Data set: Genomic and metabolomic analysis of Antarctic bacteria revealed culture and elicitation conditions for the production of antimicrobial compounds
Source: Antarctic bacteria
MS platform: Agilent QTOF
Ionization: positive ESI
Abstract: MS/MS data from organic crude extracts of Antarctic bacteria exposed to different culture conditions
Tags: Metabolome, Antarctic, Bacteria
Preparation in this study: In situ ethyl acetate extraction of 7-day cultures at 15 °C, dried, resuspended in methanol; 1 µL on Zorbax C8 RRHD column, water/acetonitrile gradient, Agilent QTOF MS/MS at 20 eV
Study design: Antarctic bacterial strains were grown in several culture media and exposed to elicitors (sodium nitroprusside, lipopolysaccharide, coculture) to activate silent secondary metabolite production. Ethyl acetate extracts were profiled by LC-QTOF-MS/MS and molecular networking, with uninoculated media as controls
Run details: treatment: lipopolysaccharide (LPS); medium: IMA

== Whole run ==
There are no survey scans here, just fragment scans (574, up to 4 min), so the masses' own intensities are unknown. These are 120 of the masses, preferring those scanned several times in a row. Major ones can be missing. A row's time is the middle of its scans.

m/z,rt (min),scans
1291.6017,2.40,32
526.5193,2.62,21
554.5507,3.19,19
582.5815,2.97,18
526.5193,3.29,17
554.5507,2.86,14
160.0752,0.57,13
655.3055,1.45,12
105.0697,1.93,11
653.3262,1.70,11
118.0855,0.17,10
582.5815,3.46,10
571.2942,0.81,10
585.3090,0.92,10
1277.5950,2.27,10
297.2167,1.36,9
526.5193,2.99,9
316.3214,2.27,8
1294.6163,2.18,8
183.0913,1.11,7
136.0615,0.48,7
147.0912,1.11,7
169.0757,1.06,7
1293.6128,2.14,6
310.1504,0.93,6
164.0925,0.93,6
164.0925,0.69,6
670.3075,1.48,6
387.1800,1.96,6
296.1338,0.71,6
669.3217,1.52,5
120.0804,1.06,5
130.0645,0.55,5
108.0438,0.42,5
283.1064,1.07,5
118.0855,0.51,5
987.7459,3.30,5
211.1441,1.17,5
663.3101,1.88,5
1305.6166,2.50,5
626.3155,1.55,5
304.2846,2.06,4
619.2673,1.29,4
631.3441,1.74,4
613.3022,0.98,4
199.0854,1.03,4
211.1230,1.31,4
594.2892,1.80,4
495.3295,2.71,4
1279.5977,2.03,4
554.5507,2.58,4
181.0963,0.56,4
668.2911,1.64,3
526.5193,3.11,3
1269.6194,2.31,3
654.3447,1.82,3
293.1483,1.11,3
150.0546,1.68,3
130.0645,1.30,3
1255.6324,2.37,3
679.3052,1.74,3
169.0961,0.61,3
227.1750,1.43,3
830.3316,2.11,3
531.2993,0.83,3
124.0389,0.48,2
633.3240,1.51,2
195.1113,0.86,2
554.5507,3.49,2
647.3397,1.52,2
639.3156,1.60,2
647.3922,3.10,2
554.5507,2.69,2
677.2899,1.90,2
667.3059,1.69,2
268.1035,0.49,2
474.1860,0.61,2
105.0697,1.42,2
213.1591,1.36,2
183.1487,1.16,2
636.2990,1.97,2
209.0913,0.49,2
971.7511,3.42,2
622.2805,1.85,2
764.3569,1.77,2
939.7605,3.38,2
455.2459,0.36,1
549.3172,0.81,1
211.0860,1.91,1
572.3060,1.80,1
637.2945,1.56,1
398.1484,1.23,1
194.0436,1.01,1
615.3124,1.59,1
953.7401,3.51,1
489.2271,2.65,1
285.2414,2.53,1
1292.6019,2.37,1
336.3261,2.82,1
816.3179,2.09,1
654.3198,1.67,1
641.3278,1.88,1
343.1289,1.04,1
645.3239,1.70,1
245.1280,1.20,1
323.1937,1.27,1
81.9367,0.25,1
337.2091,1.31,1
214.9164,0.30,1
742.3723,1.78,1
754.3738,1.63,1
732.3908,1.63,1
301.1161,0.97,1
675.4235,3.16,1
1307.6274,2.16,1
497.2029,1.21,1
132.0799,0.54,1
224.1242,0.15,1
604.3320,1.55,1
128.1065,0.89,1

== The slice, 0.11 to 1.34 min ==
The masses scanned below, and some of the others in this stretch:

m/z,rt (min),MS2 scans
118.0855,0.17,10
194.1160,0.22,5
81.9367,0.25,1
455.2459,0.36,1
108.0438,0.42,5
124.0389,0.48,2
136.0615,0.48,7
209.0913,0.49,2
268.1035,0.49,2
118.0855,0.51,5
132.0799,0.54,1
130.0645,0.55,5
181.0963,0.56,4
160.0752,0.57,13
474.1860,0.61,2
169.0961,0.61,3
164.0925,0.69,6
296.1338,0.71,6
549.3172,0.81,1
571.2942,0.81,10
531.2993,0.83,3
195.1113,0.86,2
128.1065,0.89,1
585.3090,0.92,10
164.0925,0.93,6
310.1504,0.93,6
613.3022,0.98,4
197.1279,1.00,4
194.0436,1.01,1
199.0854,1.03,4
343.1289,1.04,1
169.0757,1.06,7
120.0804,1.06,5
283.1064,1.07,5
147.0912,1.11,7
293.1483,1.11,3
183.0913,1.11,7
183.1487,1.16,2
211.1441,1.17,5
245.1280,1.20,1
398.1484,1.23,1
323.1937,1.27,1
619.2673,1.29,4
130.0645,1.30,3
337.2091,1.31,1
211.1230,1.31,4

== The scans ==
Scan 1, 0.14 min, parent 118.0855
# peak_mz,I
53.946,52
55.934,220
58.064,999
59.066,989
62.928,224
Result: The ion is C5H12NO2+. Much of the strong signal is not assigned to this ion.

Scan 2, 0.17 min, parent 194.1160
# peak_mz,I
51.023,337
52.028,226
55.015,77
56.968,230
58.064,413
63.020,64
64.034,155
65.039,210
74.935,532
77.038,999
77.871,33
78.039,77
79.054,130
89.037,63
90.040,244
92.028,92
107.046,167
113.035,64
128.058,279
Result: Likely formula C11H15NO2 ([M+H]+, ion C11H16NO2+).
Structure candidates for C11H15NO2 [M+H]+, most likely first:
- 1,3-Benzodioxolylbutanamine, CCC(N)Cc1ccc2c(c1)OCO2: 0.05
- 3,4-Methylenedioxy-N-methylamphetamine (MDMA), CNC(C)Cc1ccc2c(c1)OCO2: 0.04
- 3-amino-1-phenoxypentan-2-one, CCC(N)C(=O)COc1ccccc1: 0.04
- other: 0.87
Fragment ions:
- 51.023 C4H3+
- 58.064 C3H8N+
- 65.039 C5H5+
- 77.038 C6H5+
- 79.054 C6H7+
- 89.037 C7H5+

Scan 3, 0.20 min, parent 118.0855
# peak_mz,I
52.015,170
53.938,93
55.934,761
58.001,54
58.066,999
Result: Tentative composition C5H12NO2+.
Fragment ions:
- 58.066 C3H8N+

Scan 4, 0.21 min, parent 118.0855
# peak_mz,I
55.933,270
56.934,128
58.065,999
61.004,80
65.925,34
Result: The ion is C5H12NO2+. This scan alone may not settle the call.
Fragment ions:
- 58.065 C3H8N+

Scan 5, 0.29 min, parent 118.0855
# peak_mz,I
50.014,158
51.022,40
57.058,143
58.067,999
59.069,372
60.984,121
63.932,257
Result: The ion is C5H12NO2+. This scan alone may not settle the call. Much of the strong signal is not assigned to this ion.

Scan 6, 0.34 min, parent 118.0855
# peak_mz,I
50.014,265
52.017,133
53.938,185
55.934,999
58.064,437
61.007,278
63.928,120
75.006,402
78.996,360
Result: Tentative composition C5H12NO2+. Much of the strong signal is not assigned to this ion.

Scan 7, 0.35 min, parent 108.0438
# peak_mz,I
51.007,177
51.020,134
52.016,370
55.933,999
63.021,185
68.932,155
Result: The ion is C6H6NO+. This scan alone may not settle the call. Much of the strong signal is not assigned to this ion.

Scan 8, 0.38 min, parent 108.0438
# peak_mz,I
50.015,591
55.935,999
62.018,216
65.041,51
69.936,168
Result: Tentative composition C6H6NO+. Much of the strong signal is not assigned to this ion.

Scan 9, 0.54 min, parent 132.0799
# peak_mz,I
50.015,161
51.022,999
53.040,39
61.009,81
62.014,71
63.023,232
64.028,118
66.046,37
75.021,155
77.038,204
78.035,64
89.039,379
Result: The ion is C9H10N+.
Fragment ions:
- 51.022 C4H3+
- 63.023 C5H3+
- 77.038 C6H5+
- 78.035 C5H4N+
- 89.039 C7H5+

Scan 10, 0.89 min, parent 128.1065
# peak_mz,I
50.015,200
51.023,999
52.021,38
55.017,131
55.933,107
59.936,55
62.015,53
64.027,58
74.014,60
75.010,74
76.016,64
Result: The ion is C7H14NO+.
Fragment ions:
- 51.023 C4H3+
- 55.017 C3H3O+

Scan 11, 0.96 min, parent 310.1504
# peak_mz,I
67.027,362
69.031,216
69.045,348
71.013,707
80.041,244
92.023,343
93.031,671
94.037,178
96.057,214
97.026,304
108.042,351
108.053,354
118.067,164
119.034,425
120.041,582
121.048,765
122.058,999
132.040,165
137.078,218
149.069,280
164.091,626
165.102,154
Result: The ion is C13H20N5O4+. Likely class: Purine nucleosides. This scan alone may not settle the call.
Fragment ions:
- 69.045 C3H5N2+
- 71.013 C3H3O2+
- 92.023 C4H2N3+
- 132.040 C3H6N3O3+
- 164.091 C6H14NO4+
- 165.102 C9H13N2O+

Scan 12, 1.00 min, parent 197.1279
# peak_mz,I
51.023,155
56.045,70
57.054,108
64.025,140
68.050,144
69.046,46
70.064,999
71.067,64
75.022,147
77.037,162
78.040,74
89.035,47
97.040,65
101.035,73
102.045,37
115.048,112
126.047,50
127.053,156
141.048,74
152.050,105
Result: Likely formula C10H16N2O2 ([M+H]+, ion C10H17N2O2+).
Fragment ions:
- 51.023 C4H3+
- 68.050 C4H6N+
- 70.064 C4H8N+
- 77.037 C6H5+
- 89.035 C2H5N2O2+
- 97.040 C4H5N2O+
- 101.035 C3H5N2O2+

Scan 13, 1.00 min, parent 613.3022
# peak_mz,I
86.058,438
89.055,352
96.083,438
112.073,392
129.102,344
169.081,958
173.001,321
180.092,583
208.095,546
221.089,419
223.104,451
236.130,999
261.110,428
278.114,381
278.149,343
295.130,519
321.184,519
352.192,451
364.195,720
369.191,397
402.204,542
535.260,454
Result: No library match. No confident formula. Small ions: 86.058 C4H8NO+.

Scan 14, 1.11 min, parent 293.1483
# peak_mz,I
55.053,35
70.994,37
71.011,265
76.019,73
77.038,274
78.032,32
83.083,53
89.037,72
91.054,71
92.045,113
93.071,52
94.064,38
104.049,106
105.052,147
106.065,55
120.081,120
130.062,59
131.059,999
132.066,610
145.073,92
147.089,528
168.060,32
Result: Likely formula C15H20N2O4 ([M+H]+, ion C15H21N2O4+). Likely class: Nucleoside and nucleotide analogues.
Fragment ions:
- 71.011 C3H3O2+
- 77.038 C6H5+
- 89.037 C7H5+
- 91.054 C7H7+
- 104.049 C7H6N+
- 106.065 C7H8N+
- 120.081 C8H10N+
- 131.059 C8H7N2+
- 132.066 C5H10NO3+

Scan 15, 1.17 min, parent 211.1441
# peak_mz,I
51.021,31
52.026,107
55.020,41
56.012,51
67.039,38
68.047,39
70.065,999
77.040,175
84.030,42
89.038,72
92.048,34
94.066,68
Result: [M+H]+ of C11H18N2O2; a weak lead is Cyclo(proline-leucine), CC(C)CC1NC(=O)C2CCCN2C1=O or something close to it. Likely class: Carboxylic acids and derivatives.
Fragment ions:
- 56.012 C2H2NO+
- 70.065 C4H8N+
- 89.038 C7H5+
- 94.066 C6H8N+

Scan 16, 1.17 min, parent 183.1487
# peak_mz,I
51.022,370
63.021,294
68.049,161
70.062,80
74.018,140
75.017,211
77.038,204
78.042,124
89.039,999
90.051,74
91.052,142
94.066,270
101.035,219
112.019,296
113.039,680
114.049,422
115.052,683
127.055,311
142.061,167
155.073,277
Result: Tentative composition C10H19N2O+. This scan alone may not settle the call. Much of the strong signal is not assigned to this ion.

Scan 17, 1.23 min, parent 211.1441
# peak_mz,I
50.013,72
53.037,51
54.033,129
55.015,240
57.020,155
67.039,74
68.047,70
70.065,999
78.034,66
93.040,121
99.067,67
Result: [M+H]+ of C11H18N2O2; a weak lead is Cyclo(proline-leucine), CC(C)CC1NC(=O)C2CCCN2C1=O or something close to it. Likely class: Carboxylic acids and derivatives.
Fragment ions:
- 53.037 C4H5+
- 54.033 C3H4N+
- 70.065 C4H8N+
- 78.034 C5H4N+

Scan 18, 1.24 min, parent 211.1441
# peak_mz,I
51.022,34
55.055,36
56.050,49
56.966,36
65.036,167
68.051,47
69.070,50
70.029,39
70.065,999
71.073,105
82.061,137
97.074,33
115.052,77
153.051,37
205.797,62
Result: Likely formula C11H18N2O2 ([M+H]+, ion C11H19N2O2+).
Structure candidates for C11H18N2O2 [M+H]+, most likely first:
- Cyclo(proline-leucine), CC(C)CC1NC(=O)C2CCCN2C1=O: 0.22
- other: 0.78
Fragment ions:
- 56.050 C3H6N+
- 69.070 C5H9+
- 70.065 C4H8N+

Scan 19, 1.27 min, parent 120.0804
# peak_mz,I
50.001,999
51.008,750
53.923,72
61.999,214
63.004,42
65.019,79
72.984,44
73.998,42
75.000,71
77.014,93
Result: The ion is C8H10N+. This scan alone may not settle the call.
Fragment ions:
- 50.001 C3N+

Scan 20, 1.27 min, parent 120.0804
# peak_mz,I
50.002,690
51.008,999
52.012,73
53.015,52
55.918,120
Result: The ion is C8H10N+. This scan alone may not settle the call. Much of the strong signal is not assigned to this ion.

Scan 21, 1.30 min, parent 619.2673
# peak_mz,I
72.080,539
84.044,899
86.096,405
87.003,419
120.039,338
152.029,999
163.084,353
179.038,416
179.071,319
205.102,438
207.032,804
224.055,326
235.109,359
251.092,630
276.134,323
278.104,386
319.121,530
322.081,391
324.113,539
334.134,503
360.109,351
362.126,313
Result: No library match. No confident formula. Small ions: 86.096 C5H12N+, 72.080 C4H10N+. Often a marker: 86.096 (leucine or isoleucine immonium); isomers are possible.

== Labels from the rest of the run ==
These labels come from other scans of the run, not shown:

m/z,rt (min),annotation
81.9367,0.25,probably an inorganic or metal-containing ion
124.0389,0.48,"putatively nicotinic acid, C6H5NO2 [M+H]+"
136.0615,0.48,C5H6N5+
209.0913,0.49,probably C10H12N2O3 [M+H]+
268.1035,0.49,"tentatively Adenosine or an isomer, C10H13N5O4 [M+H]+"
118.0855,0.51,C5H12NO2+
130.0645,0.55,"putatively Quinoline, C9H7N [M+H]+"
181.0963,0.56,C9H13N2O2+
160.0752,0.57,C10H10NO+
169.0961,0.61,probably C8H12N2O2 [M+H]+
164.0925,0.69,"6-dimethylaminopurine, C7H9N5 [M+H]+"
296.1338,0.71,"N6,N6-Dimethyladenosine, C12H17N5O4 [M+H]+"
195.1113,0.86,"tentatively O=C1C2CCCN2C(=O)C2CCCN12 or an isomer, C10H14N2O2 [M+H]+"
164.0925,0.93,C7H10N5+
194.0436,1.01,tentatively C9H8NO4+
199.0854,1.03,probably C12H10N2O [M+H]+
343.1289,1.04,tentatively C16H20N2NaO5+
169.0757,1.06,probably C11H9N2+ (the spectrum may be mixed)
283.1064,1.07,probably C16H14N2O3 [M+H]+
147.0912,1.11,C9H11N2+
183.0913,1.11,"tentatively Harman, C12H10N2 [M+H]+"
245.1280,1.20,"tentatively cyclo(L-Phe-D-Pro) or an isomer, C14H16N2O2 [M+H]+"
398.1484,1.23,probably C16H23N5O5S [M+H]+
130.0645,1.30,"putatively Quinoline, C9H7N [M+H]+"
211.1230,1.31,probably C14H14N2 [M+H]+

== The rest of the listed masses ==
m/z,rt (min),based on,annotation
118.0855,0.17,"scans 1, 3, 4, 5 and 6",probably C5H12NO2+ (the spectrum may be mixed)
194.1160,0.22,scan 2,probably C11H15NO2 [M+H]+
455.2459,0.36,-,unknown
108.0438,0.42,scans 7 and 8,probably C6H6NO+ (the spectrum may be mixed)
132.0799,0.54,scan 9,C9H10N+
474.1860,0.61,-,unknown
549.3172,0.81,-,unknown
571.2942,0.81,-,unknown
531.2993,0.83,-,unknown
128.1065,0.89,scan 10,C7H14NO+
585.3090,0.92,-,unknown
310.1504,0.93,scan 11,probably C13H20N5O4+
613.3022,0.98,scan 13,unknown
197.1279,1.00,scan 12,probably C10H16N2O2 [M+H]+
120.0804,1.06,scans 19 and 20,probably C8H10N+
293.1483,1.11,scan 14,probably C15H20N2O4 [M+H]+
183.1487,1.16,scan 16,tentatively C10H19N2O+ (the spectrum may be mixed)
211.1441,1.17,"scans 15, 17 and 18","tentatively Cyclo(proline-leucine) or an isomer, C11H18N2O2 [M+H]+"
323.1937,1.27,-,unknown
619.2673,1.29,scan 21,unknown
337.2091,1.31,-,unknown